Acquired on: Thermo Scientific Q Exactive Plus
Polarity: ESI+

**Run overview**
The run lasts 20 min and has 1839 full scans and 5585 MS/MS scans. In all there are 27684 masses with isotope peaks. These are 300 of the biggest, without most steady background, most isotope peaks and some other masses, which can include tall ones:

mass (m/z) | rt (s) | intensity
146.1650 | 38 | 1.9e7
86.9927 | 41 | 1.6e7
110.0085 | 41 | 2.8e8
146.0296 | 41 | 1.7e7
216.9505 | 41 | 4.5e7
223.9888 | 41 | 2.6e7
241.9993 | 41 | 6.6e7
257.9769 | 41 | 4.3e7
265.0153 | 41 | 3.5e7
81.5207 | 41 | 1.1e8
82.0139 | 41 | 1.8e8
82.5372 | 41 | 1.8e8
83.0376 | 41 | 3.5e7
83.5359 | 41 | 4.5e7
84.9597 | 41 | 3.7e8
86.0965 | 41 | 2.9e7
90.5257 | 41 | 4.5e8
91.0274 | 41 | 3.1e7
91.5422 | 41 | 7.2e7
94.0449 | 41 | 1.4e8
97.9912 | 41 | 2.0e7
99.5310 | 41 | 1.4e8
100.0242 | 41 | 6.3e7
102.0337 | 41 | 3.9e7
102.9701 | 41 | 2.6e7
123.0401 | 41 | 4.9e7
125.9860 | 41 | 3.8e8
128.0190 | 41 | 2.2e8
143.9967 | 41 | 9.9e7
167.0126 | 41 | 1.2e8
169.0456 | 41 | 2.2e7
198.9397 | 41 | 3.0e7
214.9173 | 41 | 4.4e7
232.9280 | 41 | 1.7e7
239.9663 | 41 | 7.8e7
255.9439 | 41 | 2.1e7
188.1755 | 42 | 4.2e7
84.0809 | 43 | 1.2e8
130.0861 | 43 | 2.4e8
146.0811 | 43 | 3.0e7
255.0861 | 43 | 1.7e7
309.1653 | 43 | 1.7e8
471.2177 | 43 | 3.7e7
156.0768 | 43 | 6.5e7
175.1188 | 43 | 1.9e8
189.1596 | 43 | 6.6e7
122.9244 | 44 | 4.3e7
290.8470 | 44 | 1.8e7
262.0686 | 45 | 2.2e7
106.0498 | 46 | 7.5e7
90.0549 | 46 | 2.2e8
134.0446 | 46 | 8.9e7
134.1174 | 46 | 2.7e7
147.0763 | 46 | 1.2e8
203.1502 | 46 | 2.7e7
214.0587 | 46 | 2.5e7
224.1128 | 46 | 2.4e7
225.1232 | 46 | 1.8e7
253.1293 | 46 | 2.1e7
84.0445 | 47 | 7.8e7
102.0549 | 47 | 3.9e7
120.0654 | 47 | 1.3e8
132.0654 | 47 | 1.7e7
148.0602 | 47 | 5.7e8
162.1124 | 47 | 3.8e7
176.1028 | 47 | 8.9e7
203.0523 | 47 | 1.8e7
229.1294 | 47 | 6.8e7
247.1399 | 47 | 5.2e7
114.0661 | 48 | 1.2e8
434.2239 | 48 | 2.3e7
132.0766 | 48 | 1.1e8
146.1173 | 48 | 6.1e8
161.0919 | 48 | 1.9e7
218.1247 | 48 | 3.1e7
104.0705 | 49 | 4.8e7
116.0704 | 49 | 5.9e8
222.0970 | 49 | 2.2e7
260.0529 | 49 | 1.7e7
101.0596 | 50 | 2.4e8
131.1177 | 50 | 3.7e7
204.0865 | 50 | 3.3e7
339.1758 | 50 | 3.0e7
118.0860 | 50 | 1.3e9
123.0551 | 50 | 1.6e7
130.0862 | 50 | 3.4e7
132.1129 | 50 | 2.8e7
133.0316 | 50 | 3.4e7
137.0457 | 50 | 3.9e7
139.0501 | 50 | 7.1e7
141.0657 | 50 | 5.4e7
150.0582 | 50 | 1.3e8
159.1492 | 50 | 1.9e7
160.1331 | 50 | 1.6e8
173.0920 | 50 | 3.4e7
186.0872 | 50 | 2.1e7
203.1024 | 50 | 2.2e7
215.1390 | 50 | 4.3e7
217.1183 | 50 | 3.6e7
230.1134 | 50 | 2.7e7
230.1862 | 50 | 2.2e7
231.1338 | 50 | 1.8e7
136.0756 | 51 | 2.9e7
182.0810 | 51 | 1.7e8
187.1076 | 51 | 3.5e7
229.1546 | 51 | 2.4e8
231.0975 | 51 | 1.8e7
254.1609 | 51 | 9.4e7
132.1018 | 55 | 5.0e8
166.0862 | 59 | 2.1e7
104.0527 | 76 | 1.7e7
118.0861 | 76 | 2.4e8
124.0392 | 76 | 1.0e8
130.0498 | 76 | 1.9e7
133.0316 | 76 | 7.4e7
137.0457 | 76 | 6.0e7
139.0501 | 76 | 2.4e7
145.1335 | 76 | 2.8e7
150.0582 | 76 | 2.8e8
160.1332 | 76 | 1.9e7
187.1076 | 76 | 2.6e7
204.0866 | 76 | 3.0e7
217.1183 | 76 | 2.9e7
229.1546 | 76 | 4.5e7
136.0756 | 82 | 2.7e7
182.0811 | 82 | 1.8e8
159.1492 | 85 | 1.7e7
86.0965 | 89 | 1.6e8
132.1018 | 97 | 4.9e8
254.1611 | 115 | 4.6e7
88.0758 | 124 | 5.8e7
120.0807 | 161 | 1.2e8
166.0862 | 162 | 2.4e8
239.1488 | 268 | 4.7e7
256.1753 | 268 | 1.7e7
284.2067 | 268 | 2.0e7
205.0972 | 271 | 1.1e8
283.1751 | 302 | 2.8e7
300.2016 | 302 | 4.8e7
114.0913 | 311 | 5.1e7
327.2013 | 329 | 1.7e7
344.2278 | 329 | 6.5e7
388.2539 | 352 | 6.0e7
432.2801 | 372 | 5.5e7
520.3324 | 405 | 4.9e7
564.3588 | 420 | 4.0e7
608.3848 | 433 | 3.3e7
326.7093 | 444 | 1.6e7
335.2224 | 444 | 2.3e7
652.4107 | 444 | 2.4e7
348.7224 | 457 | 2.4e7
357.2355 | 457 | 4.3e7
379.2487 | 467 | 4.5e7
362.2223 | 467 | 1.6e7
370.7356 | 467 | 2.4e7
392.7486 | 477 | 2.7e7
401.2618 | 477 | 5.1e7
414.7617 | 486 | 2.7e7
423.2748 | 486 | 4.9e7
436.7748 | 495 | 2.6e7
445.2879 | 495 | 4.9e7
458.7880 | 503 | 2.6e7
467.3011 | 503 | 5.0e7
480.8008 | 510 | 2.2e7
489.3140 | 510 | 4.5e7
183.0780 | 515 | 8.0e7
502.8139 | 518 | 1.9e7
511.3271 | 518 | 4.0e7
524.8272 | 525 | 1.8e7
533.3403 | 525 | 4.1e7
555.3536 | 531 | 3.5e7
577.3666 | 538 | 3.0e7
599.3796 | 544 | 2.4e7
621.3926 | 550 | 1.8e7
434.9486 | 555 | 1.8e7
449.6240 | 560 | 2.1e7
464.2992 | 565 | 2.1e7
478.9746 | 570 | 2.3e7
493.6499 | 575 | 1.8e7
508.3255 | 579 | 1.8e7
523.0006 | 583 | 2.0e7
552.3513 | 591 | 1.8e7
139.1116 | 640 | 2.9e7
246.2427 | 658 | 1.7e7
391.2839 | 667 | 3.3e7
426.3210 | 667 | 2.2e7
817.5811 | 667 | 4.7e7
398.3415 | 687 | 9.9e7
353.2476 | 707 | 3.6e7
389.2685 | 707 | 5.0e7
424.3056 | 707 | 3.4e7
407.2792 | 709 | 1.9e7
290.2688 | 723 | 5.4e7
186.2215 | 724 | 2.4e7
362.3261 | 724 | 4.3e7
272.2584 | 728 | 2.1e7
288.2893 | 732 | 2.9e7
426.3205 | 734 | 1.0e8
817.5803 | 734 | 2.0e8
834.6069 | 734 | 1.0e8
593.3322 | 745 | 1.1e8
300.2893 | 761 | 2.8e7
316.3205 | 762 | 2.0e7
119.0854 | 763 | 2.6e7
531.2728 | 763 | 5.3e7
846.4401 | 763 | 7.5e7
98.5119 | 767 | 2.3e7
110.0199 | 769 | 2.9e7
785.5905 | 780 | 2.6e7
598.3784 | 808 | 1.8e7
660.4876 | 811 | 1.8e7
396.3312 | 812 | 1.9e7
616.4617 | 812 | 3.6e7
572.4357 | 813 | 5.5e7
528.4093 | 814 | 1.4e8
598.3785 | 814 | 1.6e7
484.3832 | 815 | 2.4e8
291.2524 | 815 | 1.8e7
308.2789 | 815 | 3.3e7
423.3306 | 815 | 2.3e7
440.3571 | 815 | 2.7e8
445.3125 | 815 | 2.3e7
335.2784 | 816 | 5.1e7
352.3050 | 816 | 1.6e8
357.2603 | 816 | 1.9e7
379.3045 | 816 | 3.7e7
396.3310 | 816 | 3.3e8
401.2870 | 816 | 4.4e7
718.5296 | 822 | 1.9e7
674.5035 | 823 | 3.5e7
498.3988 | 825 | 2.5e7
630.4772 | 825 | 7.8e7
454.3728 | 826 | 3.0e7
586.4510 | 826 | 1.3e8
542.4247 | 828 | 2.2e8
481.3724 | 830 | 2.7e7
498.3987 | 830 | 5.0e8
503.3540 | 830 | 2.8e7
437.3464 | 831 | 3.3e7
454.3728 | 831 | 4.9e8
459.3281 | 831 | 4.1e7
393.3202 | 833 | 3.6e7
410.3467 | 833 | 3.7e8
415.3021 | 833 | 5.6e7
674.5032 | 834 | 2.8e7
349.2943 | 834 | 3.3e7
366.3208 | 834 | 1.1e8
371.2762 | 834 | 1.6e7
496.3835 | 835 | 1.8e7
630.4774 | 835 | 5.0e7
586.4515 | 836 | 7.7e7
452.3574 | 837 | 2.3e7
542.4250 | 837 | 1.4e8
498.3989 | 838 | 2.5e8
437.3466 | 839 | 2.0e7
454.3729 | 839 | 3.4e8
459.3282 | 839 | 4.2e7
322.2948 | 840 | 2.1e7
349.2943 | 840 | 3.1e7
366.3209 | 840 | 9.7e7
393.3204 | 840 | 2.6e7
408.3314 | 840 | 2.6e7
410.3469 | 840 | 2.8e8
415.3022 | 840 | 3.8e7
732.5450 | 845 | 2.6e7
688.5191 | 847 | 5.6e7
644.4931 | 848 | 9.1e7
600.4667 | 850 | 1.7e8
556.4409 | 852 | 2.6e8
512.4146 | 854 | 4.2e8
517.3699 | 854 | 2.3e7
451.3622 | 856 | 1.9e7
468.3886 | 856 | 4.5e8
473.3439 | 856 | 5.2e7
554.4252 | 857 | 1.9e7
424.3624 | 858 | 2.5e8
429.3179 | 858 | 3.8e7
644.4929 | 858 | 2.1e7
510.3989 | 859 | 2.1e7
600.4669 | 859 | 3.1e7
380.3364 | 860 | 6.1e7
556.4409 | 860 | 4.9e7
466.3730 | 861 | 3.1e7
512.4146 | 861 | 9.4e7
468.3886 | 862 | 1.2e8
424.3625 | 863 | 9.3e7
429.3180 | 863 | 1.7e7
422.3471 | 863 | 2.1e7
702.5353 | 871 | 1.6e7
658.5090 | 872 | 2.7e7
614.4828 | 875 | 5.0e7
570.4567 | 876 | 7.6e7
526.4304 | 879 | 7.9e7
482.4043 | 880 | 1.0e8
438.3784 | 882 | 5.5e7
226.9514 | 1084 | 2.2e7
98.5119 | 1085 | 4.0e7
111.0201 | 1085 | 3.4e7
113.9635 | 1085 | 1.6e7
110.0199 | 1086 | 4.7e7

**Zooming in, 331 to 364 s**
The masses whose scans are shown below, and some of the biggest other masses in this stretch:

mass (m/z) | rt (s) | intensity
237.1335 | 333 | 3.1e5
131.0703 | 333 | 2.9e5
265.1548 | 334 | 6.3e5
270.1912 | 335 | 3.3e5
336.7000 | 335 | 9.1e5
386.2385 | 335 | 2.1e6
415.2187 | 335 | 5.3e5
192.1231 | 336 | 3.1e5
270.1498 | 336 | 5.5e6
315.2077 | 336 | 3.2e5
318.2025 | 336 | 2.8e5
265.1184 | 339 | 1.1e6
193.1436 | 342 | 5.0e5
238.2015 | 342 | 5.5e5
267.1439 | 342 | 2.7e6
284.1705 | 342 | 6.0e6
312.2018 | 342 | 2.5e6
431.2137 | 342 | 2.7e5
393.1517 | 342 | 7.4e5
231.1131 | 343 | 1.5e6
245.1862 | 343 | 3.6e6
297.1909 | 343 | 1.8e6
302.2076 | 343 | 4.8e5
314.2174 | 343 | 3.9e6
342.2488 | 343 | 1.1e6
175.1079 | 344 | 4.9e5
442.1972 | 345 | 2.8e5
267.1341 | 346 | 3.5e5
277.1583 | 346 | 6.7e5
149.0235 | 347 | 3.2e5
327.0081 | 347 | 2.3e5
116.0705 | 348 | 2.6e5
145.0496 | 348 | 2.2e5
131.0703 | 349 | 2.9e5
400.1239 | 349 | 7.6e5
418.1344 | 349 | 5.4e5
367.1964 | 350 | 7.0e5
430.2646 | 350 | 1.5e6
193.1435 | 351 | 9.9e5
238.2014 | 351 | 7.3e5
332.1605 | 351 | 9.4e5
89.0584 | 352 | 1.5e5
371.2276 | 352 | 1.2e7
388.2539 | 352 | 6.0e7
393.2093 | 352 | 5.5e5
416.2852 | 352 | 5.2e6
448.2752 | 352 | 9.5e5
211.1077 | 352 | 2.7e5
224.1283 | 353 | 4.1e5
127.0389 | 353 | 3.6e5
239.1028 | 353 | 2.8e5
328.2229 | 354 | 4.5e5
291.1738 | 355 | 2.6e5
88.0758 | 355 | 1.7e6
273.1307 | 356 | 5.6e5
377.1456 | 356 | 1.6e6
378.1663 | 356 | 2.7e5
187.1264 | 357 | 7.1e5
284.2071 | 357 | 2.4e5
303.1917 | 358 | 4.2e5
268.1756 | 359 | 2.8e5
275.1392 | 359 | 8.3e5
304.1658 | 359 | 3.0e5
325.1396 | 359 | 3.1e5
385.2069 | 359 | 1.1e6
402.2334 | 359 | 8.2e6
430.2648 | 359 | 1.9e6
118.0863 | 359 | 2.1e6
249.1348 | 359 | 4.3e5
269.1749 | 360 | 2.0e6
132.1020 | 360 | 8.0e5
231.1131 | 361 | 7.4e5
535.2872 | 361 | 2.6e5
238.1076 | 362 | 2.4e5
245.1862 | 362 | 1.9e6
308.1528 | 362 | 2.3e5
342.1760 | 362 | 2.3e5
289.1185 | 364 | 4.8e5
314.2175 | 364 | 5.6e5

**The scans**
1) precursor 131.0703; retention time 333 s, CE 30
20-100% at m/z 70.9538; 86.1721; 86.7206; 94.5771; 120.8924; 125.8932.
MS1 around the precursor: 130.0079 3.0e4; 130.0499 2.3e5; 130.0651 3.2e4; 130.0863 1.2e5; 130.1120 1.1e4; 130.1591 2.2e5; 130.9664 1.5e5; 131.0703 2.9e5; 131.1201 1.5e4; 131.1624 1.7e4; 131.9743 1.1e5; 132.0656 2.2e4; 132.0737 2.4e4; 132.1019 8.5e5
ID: C6H11O3+; most likely C6H10O3 as [M+H]+. No structure assigned. Much of the strong signal is not assigned to this ion.

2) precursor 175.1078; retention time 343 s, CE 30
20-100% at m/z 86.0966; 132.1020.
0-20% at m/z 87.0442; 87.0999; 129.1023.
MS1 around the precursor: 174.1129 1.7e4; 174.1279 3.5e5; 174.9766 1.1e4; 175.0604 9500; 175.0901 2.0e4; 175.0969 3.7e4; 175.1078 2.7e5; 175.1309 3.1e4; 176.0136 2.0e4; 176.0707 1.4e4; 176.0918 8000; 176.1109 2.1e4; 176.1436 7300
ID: [M+H]+ of C7H14N2O3; a weak lead is 2-(carbamoylamino)-3-methylpentanoic acid, CCC(C)C(NC(N)=O)C(=O)O or something close to it. Confidence 0.51. Class: Carboxylic acids and derivatives.
Assigned peaks: m/z 86.0966 C5H12N+; m/z 87.0442 C4H7O2+; m/z 129.1023 C6H13N2O+; m/z 132.1020 C6H14NO2+
Candidates for C7H14N2O3 [M+H]+, with the chance of each: 2-(carbamoylamino)-3-methylpentanoic acid, CCC(C)C(NC(N)=O)C(=O)O, p=0.40; CC(C)CC(NC(N)=O)C(=O)O, p=0.04; not listed, p=0.56

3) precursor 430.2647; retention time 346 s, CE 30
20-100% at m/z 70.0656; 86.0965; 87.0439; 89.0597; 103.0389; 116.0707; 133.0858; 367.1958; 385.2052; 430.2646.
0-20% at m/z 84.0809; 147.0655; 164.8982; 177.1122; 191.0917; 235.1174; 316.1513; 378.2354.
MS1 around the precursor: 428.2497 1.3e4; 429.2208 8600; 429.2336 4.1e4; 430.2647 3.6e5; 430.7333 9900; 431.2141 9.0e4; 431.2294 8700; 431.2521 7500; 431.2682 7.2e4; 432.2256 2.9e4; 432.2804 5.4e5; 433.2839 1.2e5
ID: Ion formula probably C18H40NO10+. A better scan would help confirm this. Confidence 0.81.
Assigned peaks: m/z 87.0439 C4H7O2+; m/z 89.0597 C4H9O2+; m/z 103.0389 C4H7O3+; m/z 147.0655 C6H11O4+; m/z 177.1122 C8H17O4+; m/z 191.0917 C8H15O5+; m/z 235.1174 C10H19O6+; m/z 316.1513 C15H24O7+•; m/z 367.1958 C16H31O9+; m/z 385.2052 C16H33O10+; m/z 430.2646 C18H40NO10+ (precursor)

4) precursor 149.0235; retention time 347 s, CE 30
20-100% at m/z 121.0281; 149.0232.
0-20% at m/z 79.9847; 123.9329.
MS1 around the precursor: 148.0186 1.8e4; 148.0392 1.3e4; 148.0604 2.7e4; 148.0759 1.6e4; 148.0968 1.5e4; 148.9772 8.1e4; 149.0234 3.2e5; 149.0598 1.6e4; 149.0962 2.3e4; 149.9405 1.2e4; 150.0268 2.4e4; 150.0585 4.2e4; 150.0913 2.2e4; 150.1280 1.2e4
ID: The ion is C8H5O3+. Confidence 0.95.
Assigned peaks: m/z 121.0281 C7H5O2+; m/z 149.0232 C8H5O3+ (precursor)

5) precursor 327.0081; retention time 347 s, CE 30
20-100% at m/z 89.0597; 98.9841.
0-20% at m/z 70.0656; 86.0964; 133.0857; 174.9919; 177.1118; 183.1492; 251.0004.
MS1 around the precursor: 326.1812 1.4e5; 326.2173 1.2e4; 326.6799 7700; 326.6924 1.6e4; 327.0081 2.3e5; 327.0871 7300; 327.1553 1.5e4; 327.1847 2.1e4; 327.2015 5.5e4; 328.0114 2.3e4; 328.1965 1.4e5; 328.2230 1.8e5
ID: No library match. No formula scored well. By mass alone: 89.0597 C4H9O2+, 70.0656 C4H8N+. Often a marker: 89.0597 (polyethylene glycol unit); isomers are possible.

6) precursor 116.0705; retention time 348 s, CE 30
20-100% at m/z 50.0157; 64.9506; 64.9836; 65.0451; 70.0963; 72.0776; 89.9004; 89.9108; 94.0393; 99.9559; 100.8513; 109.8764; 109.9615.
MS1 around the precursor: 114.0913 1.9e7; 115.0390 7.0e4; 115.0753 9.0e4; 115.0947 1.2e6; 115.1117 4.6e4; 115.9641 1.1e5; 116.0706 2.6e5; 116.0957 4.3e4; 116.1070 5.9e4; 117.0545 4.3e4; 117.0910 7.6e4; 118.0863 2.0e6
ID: Ion formula probably C5H10NO2+. A better scan would help confirm this. Much of the strong signal is not assigned to this ion. The spectrum may be mixed.

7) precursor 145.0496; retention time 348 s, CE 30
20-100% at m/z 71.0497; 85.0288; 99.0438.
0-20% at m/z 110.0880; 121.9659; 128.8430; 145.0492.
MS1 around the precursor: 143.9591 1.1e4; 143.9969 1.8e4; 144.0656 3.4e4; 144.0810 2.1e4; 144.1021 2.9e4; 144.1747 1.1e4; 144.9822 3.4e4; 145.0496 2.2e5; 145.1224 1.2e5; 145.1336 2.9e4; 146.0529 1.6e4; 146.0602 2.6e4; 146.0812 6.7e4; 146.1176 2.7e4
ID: The ion is C6H9O4+. Confidence 1.00.
Assigned peaks: m/z 71.0497 C4H7O+; m/z 85.0288 C4H5O2+; m/z 99.0438 C5H7O2+; m/z 145.0492 C6H9O4+ (precursor)

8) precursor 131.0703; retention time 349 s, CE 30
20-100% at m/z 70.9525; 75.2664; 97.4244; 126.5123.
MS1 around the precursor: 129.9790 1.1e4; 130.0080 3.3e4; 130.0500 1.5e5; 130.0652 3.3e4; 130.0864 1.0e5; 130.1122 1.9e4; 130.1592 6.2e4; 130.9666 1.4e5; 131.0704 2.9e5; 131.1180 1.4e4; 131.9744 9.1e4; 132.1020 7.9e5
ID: Ion formula probably C6H11O3+. A better scan would help confirm this. Much of the strong signal is not assigned to this ion.

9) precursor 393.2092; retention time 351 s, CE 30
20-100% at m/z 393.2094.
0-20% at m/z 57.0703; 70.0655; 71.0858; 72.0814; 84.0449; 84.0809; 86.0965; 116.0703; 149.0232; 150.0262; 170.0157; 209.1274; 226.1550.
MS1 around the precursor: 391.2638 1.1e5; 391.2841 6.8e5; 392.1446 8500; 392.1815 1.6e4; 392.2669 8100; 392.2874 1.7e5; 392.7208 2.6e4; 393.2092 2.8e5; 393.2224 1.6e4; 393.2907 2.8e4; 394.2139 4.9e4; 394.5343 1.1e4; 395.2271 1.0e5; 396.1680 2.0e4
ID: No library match. No formula scored well. By mass alone: 116.0703 C5H10NO2+, 86.0965 C5H12N+, 84.0809 C5H10N+, 84.0449 C4H6NO+, 72.0814 C4H10N+, 71.0858 C5H11+, 70.0655 C4H8N+, 57.0703 C4H9+. Often a marker: 86.0965 (leucine or isoleucine immonium), 84.0809 (lysine or pipecolate immonium), 84.0449 (glutamate or glutamine fragment); isomers are possible.

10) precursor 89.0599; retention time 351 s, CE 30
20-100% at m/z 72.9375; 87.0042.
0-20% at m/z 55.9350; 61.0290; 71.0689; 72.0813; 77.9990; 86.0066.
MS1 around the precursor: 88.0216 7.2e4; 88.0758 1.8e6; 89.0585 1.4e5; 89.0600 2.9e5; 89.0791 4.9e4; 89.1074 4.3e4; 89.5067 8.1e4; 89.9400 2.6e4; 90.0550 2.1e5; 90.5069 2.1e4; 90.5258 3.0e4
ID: The ion is C4H9O2+. A better scan would help confirm this. Much of the strong signal is not assigned to this ion. The spectrum may be mixed.

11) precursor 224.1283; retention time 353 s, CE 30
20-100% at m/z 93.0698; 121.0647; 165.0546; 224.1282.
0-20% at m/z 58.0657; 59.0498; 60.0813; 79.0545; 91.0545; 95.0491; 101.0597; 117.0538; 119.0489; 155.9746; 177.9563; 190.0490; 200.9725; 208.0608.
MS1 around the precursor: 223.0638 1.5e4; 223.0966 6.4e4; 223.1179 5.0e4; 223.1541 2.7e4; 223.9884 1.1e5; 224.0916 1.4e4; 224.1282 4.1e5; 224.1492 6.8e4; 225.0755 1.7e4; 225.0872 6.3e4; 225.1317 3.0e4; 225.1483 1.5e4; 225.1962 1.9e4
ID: The ion is C12H18NO3+. Confidence 1.00.
Assigned peaks: m/z 58.0657 C3H8N+; m/z 59.0498 C3H7O+; m/z 60.0813 C3H10N+; m/z 79.0545 C6H7+; m/z 91.0545 C7H7+; m/z 93.0698 C7H9+; m/z 95.0491 C6H7O+; m/z 101.0597 C5H9O2+; m/z 117.0538 C5H9O3+; m/z 119.0489 C8H7O+; m/z 121.0647 C8H9O+; m/z 165.0546 C9H9O3+; m/z 224.1282 C12H18NO3+ (precursor)
Candidates for C12H18NO3 [M]+, with the chance of each: tyrosine betaine, C[N+](C)(C)C(Cc1ccc(O)cc1)C(=O)O, p=0.10; C[N+](C)(C)CC(OC(=O)O)c1ccccc1 (in silico), p=0.05; not listed, p=0.85

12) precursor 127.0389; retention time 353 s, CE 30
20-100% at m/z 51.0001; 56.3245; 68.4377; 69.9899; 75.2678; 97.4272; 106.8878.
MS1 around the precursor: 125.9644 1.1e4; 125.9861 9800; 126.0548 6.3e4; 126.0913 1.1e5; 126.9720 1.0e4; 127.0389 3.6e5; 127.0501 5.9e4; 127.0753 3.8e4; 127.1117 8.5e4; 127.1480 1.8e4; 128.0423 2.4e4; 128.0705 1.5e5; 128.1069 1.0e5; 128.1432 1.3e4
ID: Ion formula probably C6H7O3+. Much of the strong signal is not assigned to this ion.

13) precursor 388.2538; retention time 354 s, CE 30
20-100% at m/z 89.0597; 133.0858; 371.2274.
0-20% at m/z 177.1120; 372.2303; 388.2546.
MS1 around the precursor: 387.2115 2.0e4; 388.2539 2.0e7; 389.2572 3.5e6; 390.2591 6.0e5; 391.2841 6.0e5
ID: Best structure, with high confidence: Octaethylene glycol, OCCOCCOCCOCCOCCOCCOCCOCCO (C16H34O9, [M+NH4]+). Confidence 0.92. Class: Organooxygen compounds.
Assigned peaks: m/z 89.0597 C4H9O2+ (*CCOCCO); m/z 177.1120 C8H17O4+ (*CCOCCOCCOCCO); m/z 371.2274 C16H35O9+; m/z 388.2546 C16H38NO9+ (precursor)
Candidates for C16H34O9 [M+NH4]+, with the chance of each: Octaethylene glycol, OCCOCCOCCOCCOCCOCCOCCOCCO, p=0.92; not listed, p=0.08

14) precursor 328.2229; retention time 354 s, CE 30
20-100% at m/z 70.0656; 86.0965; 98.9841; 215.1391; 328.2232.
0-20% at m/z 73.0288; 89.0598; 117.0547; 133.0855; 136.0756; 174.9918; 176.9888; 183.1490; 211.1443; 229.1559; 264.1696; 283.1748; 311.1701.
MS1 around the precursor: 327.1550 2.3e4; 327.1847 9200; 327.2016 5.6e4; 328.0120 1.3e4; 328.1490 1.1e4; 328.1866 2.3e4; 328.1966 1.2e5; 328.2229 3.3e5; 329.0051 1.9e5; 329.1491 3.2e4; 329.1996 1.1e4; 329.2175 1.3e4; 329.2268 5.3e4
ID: C16H30N3O4+; most likely C16H29N3O4 as [M+H]+. No structure assigned. Confidence 0.94.
Assigned peaks: m/z 70.0656 C4H8N+; m/z 73.0288 C3H5O2+; m/z 86.0965 C5H12N+; m/z 117.0547 C5H9O3+; m/z 136.0756 C8H10NO+; m/z 183.1490 C10H19N2O+; m/z 211.1443 C11H19N2O2+; m/z 215.1391 C10H19N2O3+; m/z 264.1696 C14H22N3O2+; m/z 328.2232 C16H30N3O4+ (precursor)
Candidates for C16H29N3O4 [M+H]+, with the chance of each: Ile-Pro-Val, CCC(C)C(N)C(=O)N1CCCC1C(=O)NC(C(=O)O)C(C)C, p=0.28; Leu-Pro-Val, CC(C)CC(N)C(=O)N1CCCC1C(=O)NC(C(=O)O)C(C)C, p=0.10; CCC(C)C(NC(=O)C1CCCN1C(=O)C(N)C(C)C)C(=O)O, p=0.03; not listed, p=0.59

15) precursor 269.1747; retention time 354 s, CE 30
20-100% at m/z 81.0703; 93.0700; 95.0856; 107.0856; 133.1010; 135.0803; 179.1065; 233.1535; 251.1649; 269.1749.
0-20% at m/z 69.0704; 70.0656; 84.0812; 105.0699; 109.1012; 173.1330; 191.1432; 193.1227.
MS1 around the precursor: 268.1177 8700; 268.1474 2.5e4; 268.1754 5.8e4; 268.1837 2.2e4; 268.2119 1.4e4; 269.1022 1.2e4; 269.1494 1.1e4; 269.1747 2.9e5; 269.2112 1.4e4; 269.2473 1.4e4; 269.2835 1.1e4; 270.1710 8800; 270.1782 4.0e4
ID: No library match. No formula scored well. Precursor loses H2O to 251.1649, 2 H2O to 233.1535. By mass alone: 135.0803 C9H11O+, 109.1012 C8H13+, 107.0856 C8H11+, 105.0699 C8H9+, 95.0856 C7H11+, 93.0700 C7H9+, 84.0812 C5H10N+, 81.0703 C6H9+, 70.0656 C4H8N+, 69.0704 C5H9+. Often a marker: 84.0812 (lysine or pipecolate immonium), 70.0656 (proline immonium); isomers are possible.

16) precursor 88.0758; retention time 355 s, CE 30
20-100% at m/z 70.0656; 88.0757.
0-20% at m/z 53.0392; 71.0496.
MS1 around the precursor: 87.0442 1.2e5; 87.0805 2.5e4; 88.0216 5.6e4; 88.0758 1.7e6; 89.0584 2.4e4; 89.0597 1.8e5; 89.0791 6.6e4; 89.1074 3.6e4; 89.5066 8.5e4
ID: C4H10NO+; most likely C4H9NO as [M+H]+. No structure assigned. Confidence 0.95.
Assigned peaks: m/z 53.0392 C4H5+; m/z 70.0656 C4H8N+; m/z 71.0496 C4H7O+; m/z 88.0757 C4H10NO+ (precursor)
Candidates for C4H9NO [M+H]+, with the chance of each: 3-iminobutan-2-ol, CC(=N)C(C)O, p=0.06; 4-iminobutan-2-ol, CC(O)CC=N, p=0.06; 4-iminobutan-1-ol, N=CCCCO, p=0.05; not listed, p=0.83

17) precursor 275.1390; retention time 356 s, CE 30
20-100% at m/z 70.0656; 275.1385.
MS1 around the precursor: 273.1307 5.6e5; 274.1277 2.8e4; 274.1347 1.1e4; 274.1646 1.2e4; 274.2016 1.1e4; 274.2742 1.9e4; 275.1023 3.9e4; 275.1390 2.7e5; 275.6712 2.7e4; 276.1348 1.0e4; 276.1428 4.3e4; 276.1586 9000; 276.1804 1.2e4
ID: C15H19N2O3+; most likely C15H18N2O3 as [M+H]+. No structure assigned. Confidence 0.96. Class: Carboxylic acids and derivatives.
Assigned peaks: m/z 70.0656 C4H8N+; m/z 275.1385 C15H19N2O3+ (precursor)
Candidates for C15H18N2O3 [M+H]+, with the chance of each: O=C(O)C1Cc2ccccc2CN1C(=O)C1CCCN1, p=0.32; O=C(NC1(C(=O)O)Cc2ccccc2C1)C1CCCN1 (in silico), p=0.05; O=C(O)C1c2ccccc2CCN1C(=O)C1CCCN1, p=0.04; not listed, p=0.59

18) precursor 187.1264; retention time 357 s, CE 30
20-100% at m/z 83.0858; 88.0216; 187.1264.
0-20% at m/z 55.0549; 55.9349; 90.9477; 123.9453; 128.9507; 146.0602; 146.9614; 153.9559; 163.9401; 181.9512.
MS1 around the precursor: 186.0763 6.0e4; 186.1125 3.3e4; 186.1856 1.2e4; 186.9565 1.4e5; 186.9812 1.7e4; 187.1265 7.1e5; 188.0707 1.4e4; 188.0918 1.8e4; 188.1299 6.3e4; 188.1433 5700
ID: [M+H]+ of C9H18N2S; a weak lead is 3-cyclohexyl-1,1-dimethylthiourea, CN(C)C(=S)NC1CCCCC1 or something close to it. Confidence 0.52.
Assigned peaks: m/z 55.0549 C4H7+; m/z 83.0858 C6H11+; m/z 88.0216 C3H6NS+; m/z 187.1264 C9H19N2S+ (precursor)
Candidates for C9H18N2S [M+H]+, with the chance of each: 3-cyclohexyl-1,1-dimethylthiourea, CN(C)C(=S)NC1CCCCC1, p=0.47; not listed, p=0.53

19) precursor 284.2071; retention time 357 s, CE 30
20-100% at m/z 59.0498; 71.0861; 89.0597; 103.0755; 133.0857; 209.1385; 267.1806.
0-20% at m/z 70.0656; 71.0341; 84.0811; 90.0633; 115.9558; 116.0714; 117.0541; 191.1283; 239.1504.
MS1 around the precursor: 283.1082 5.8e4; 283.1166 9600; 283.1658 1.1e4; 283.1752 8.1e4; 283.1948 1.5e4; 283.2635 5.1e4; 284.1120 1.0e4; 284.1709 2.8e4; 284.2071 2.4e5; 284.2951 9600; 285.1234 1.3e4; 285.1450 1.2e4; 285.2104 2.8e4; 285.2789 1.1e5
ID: C12H30NO6+; most likely C12H26O6 as [M+NH4]+. No structure assigned. Confidence 0.95. Class: Organooxygen compounds.
Assigned peaks: m/z 59.0498 C3H7O+; m/z 71.0861 C5H11+; m/z 89.0597 C4H9O2+; m/z 103.0755 C5H11O2+; m/z 117.0541 C5H9O3+; m/z 191.1283 C9H19O4+; m/z 209.1385 C9H21O5+; m/z 267.1806 C12H27O6+
Candidates for C12H26O6 [M+NH4]+, with the chance of each: CC(CO)OCC(C)OCCOCCOCCO (in silico), p=0.05; CC(O)COC(C)COCCOCCOCCO (in silico), p=0.05; COCCOCCOCCOCCOC(C)CO, p=0.03; not listed, p=0.87

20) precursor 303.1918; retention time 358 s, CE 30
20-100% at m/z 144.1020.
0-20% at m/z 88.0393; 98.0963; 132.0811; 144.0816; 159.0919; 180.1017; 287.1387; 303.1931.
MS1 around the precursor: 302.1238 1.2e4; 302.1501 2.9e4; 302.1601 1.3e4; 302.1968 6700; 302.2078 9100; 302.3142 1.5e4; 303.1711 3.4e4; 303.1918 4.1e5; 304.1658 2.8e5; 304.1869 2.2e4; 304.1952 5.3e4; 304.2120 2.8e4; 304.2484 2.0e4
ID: C14H27N2O5+; most likely C14H26N2O5 as [M+H]+. No structure assigned. Confidence 0.94. Class: Carboxylic acids and derivatives.
Assigned peaks: m/z 88.0393 C3H6NO2+; m/z 98.0963 C6H12N+; m/z 132.0811 C9H10N+; m/z 144.0816 C10H10N+; m/z 144.1020 C7H14NO2+; m/z 159.0919 C10H11N2+; m/z 303.1931 C14H27N2O5+ (precursor)

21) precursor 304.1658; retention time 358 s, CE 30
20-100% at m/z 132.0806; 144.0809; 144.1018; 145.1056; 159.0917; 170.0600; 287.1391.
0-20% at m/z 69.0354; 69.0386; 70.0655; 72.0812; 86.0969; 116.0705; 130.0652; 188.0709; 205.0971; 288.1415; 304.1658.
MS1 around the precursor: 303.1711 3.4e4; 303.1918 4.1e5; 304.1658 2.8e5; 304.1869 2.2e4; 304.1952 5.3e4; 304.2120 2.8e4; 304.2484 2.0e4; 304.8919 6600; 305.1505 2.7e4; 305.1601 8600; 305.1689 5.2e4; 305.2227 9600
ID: [M+H]+ of C16H21N3O3; a weak lead is Val-trp, CC(C)C(N)C(=O)NC(Cc1c[nH]c2ccccc12)C(=O)O or something close to it. Confidence 0.68. Class: Carboxylic acids and derivatives.
Assigned peaks: m/z 70.0655 C4H8N+; m/z 72.0812 C4H10N+; m/z 86.0969 C5H12N+; m/z 116.0705 C5H10NO2+; m/z 130.0652 C9H8N+; m/z 132.0806 C9H10N+; m/z 144.0809 C10H10N+; m/z 144.1018 C7H14NO2+; m/z 159.0917 C10H11N2+; m/z 170.0600 C11H8NO+; m/z 188.0709 C11H10NO2+; m/z 205.0971 C11H13N2O2+; m/z 287.1391 C16H19N2O3+; m/z 304.1658 C16H22N3O3+ (precursor)

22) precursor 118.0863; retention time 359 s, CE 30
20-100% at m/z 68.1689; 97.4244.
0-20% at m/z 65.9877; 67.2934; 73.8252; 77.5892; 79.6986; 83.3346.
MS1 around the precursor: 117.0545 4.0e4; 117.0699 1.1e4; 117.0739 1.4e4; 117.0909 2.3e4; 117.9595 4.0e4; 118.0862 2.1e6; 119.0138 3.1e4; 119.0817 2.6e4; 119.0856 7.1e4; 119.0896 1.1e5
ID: Ion formula probably C5H12NO2+. A better scan would help confirm this. Much of the strong signal is not assigned to this ion.

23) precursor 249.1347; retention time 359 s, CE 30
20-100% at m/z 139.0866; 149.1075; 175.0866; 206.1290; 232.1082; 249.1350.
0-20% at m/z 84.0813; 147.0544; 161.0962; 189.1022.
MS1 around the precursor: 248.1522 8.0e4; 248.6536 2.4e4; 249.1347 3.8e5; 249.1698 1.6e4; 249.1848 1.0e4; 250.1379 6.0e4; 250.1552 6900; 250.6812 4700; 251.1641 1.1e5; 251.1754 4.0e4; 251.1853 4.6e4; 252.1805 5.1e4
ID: Ion formula probably C12H17N4O2+. Confidence 0.67.
Assigned peaks: m/z 84.0813 C5H10N+; m/z 139.0866 C7H11N2O+; m/z 147.0544 C8H7N2O+; m/z 149.1075 C9H13N2+; m/z 175.0866 C10H11N2O+; m/z 189.1022 C11H13N2O+; m/z 206.1290 C11H16N3O+; m/z 232.1082 C12H14N3O2+; m/z 249.1350 C12H17N4O2+ (precursor)

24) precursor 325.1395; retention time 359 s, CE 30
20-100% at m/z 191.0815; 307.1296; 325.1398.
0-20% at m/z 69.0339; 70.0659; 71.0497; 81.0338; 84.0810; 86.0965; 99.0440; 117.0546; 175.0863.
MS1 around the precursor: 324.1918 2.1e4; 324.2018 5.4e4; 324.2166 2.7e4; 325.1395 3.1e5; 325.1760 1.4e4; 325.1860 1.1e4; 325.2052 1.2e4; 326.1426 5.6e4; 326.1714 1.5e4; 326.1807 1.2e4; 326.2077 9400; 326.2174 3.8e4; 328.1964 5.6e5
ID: Likely Quinoxalinedione + 2Methyl +, Cc1cc2[nH]c(=O)c(=O)n(CC(O)C(O)C(O)CO)c2cc1C (C15H20N2O6, [M+H]+). Confidence 0.83. Class: Diazanaphthalenes.
Assigned peaks: m/z 69.0339 C4H5O+; m/z 70.0659 C4H8N+; m/z 71.0497 C4H7O+; m/z 81.0338 C5H5O+; m/z 84.0810 C5H10N+; m/z 86.0965 C5H12N+; m/z 99.0440 C5H7O2+; m/z 117.0546 C5H9O3+; m/z 175.0863 C10H11N2O+; m/z 191.0815 C10H11N2O2+ (*n1c(=O)c(=O)[nH]c2cc(C)c(C)cc21); m/z 307.1296 C15H19N2O5+; m/z 325.1398 C15H21N2O6+ (precursor)
Candidates for C15H20N2O6 [M+H]+, with the chance of each: Quinoxalinedione + 2Methyl +, Cc1cc2[nH]c(=O)c(=O)n(CC(O)C(O)C(O)CO)c2cc1C, p=0.83; not listed, p=0.17

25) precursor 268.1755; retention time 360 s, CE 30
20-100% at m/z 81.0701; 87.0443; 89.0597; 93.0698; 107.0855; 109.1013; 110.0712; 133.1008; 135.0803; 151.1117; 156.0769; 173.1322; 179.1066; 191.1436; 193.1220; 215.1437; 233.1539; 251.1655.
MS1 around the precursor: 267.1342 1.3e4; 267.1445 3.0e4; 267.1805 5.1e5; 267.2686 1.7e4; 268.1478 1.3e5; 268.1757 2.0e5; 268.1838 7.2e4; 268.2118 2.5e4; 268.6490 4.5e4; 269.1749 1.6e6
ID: Ion formula probably C11H26NO6+. This spectrum alone may not be enough to confirm it. Confidence 0.73. The spectrum may be mixed.
Assigned peaks: m/z 81.0701 C6H9+; m/z 87.0443 C4H7O2+; m/z 89.0597 C4H9O2+; m/z 93.0698 C7H9+; m/z 107.0855 C8H11+; m/z 109.1013 C8H13+; m/z 135.0803 C9H11O+; m/z 151.1117 C10H15O+; m/z 179.1066 C11H15O2+

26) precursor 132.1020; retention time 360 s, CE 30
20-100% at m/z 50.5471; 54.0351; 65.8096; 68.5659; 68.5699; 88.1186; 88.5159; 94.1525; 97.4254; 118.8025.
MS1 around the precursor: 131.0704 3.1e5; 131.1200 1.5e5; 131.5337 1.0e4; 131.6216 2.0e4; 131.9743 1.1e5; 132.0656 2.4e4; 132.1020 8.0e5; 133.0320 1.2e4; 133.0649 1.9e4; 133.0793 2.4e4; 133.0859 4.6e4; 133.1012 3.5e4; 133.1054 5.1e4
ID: The ion is C6H14NO2+. A better scan would help confirm this. Much of the strong signal is not assigned to this ion.

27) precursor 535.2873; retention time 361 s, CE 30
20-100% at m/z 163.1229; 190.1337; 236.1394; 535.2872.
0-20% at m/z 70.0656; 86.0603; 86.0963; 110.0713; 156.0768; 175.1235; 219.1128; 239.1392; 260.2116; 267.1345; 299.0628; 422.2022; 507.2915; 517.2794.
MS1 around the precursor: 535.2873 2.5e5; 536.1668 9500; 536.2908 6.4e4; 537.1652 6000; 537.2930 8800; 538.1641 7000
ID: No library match. Ranked ion formulas (unconfirmed): C25H39N6O7+ 0.43. By mass alone: 163.1229 C10H15N2+, 156.0768 C6H10N3O2+, 110.0713 C5H8N3+, 86.0963 C5H12N+, 86.0603 C4H8NO+, 70.0656 C4H8N+. Often a marker: 110.0713 (histidine immonium), 86.0963 (leucine or isoleucine immonium), 70.0656 (proline immonium); isomers are possible.

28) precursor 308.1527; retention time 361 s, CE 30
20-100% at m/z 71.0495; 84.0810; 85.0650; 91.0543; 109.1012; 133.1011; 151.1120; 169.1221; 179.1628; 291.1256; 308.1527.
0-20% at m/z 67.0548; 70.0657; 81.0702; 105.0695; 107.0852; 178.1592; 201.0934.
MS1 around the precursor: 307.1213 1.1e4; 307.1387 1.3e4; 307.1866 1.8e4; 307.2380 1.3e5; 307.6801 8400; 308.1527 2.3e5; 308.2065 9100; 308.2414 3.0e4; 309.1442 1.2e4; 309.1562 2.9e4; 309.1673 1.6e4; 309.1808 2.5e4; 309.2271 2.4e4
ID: C13H26NO5S+; most likely C13H25NO5S as [M+H]+. No structure assigned. Confidence 0.94. Class: Carboxylic acids and derivatives.
Assigned peaks: m/z 67.0548 C5H7+; m/z 70.0657 C4H8N+; m/z 71.0495 C4H7O+; m/z 81.0702 C6H9+; m/z 84.0810 C5H10N+; m/z 85.0650 C5H9O+; m/z 91.0543 C7H7+; m/z 105.0695 C8H9+; m/z 107.0852 C8H11+; m/z 109.1012 C8H13+; m/z 151.1120 C10H15O+; m/z 169.1221 C10H17O2+; m/z 178.1592 C12H20N+; m/z 201.0934 C10H17O2S+; m/z 291.1256 C13H23O5S+; m/z 308.1527 C13H26NO5S+ (precursor)

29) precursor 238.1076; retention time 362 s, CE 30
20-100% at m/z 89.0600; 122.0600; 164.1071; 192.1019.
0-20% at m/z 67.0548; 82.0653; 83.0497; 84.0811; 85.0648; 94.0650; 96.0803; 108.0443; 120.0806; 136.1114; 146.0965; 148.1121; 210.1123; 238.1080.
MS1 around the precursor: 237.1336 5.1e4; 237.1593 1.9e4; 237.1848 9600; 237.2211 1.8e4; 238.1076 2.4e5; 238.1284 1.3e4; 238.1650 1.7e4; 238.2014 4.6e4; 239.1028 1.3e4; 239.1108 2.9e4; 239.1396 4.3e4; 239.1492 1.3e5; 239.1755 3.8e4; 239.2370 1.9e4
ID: C12H16NO4+; most likely C12H15NO4 as [M+H]+. No structure assigned. Confidence 0.76.
Assigned peaks: m/z 67.0548 C5H7+; m/z 82.0653 C5H8N+; m/z 83.0497 C5H7O+; m/z 84.0811 C5H10N+; m/z 85.0648 C5H9O+; m/z 89.0600 C4H9O2+; m/z 94.0650 C6H8N+; m/z 96.0803 C6H10N+; m/z 108.0443 C6H6NO+; m/z 120.0806 C8H10N+; m/z 122.0600 C7H8NO+; m/z 136.1114 C9H14N+; m/z 146.0965 C10H12N+; m/z 148.1121 C10H14N+; m/z 164.1071 C10H14NO+; m/z 192.1019 C11H14NO2+; m/z 210.1123 C11H16NO3+; m/z 238.1080 C12H16NO4+ (precursor)

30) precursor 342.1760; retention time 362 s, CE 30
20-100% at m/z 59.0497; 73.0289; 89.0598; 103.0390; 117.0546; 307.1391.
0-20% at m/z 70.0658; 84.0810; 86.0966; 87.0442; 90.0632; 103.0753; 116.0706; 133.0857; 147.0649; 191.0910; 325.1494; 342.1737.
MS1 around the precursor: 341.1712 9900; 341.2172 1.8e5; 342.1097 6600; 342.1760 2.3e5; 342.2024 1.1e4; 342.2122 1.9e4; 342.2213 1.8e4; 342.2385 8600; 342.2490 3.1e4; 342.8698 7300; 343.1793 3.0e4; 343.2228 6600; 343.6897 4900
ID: Ion formula probably C13H28NO9+. Confidence 0.75.
Assigned peaks: m/z 59.0497 C3H7O+; m/z 73.0289 C3H5O2+; m/z 87.0442 C4H7O2+; m/z 89.0598 C4H9O2+; m/z 103.0390 C4H7O3+; m/z 103.0753 C5H11O2+; m/z 117.0546 C5H9O3+; m/z 147.0649 C6H11O4+; m/z 191.0910 C8H15O5+; m/z 307.1391 C13H23O8+; m/z 325.1494 C13H25O9+; m/z 342.1737 C13H28NO9+ (precursor)

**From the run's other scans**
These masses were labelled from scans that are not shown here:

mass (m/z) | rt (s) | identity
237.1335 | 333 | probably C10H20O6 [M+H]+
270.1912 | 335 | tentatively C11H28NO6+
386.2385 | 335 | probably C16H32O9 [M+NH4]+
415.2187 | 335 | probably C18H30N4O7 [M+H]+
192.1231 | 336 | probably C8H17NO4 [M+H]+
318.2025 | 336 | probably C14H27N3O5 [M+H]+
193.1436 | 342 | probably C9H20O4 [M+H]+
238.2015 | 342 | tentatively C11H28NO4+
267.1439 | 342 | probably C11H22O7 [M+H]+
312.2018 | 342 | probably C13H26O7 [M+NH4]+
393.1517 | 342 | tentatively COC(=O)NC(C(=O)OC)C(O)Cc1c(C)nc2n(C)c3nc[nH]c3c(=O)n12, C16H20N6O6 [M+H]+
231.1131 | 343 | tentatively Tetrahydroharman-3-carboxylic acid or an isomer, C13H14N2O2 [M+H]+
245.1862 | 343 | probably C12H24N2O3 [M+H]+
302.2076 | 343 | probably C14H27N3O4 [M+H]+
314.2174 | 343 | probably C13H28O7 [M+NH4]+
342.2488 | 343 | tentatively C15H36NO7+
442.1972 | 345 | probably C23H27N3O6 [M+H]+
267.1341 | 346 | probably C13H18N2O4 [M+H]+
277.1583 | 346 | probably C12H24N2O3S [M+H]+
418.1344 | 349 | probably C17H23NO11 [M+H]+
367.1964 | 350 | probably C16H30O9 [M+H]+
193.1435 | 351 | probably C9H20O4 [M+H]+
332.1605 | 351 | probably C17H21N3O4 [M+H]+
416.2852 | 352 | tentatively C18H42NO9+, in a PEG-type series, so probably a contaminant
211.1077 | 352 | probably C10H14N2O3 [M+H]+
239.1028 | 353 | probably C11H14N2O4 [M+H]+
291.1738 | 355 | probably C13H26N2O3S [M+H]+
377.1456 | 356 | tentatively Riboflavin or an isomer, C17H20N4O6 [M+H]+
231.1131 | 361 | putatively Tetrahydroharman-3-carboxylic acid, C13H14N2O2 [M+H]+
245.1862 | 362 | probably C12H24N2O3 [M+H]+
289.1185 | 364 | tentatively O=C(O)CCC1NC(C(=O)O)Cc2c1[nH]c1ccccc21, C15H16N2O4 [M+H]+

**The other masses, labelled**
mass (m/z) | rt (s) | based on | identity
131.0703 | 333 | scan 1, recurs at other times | probably C6H10O3 [M+H]+ (the spectrum may be mixed) (perhaps background, or a peak's tail)
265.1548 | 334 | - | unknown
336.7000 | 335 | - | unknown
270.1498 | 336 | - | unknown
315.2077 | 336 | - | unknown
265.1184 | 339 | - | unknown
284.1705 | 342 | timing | probably [M+NH4]+ of the molecule that gives 267.1439 (C11H22O7)
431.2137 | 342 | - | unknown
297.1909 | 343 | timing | probably [M+H]+ of the molecule that gives 314.2174 (C13H28O7)
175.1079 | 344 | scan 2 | tentatively 2-(carbamoylamino)-3-methylpentanoic acid or an isomer, C7H14N2O3 [M+H]+
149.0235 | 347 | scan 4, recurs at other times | C8H5O3+ (perhaps background, or a peak's tail)
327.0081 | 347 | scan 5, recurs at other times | unknown (perhaps background, or a peak's tail)
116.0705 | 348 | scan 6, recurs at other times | tentatively C5H10NO2+ (the spectrum may be mixed) (perhaps background, or a peak's tail)
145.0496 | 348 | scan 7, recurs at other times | C6H9O4+ (perhaps background, or a peak's tail)
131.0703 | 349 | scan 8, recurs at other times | tentatively C6H11O3+ (the spectrum may be mixed) (perhaps background, or a peak's tail)
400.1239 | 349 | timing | probably [M+H-H2O]+ of the molecule that gives 418.1344 (C17H23NO11)
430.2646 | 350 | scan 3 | tentatively C18H40NO10+
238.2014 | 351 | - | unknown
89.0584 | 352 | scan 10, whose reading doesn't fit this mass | unknown
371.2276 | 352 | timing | probably [M+H]+ of the molecule that gives 388.2539 (Octaethylene glycol), usually a lab contaminant
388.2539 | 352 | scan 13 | Octaethylene glycol, C16H34O9 [M+NH4]+, usually a lab contaminant
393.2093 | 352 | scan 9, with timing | probably [M+Na]+ of the molecule that gives 388.2539 (Octaethylene glycol), usually a lab contaminant
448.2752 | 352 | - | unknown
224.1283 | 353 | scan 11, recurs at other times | C12H18NO3+ (perhaps background, or a peak's tail)
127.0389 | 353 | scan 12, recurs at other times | tentatively C6H7O3+ (the spectrum may be mixed) (perhaps background, or a peak's tail)
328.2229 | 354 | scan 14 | probably C16H29N3O4 [M+H]+
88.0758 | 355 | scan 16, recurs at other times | probably C4H9NO [M+H]+ (perhaps background, or a peak's tail)
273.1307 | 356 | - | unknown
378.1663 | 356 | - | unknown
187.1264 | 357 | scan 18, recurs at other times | tentatively 3-cyclohexyl-1,1-dimethylthiourea or an isomer, C9H18N2S [M+H]+ (perhaps background, or a peak's tail)
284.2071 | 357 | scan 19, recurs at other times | probably C12H26O6 [M+NH4]+ (perhaps background, or a peak's tail)
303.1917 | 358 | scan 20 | probably C14H26N2O5 [M+H]+
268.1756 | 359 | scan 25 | tentatively C11H26NO6+ (the spectrum may be mixed)
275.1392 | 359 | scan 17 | probably C15H18N2O3 [M+H]+
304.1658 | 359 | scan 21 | tentatively Val-trp or an isomer, C16H21N3O3 [M+H]+
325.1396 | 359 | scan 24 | likely Quinoxalinedione + 2Methyl +, C15H20N2O6 [M+H]+
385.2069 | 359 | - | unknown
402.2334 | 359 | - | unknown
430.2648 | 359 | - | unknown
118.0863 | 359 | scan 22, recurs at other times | tentatively C5H12NO2+ (the spectrum may be mixed) (perhaps background, or a peak's tail)
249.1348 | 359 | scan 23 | tentatively C12H17N4O2+
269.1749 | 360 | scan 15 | unknown
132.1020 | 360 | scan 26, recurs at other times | probably C6H14NO2+ (the spectrum may be mixed) (perhaps background, or a peak's tail)
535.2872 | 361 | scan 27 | unknown
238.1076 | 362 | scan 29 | probably C12H15NO4 [M+H]+
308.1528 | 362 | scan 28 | probably C13H25NO5S [M+H]+
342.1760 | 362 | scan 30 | tentatively C13H28NO9+
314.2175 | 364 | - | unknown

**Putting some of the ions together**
- At 342 s, 2 masses probably come from one molecule, C11H22O7: 267.1439 [M+H]+ and 284.1705 [M+NH4]+.
- At 343 s, 2 masses probably come from one molecule, C13H28O7: 314.2174 [M+NH4]+ and 297.1909 [M+H]+.
- At 349 s, 2 masses probably come from one molecule, C17H23NO11: 418.1344 [M+H]+ and 400.1239 [M+H-H2O]+.
- At 352 s, 3 masses probably come from one molecule, Octaethylene glycol (C16H34O9), usually a lab contaminant: 388.2539 [M+NH4]+, 371.2276 [M+H]+ and 393.2093 [M+Na]+.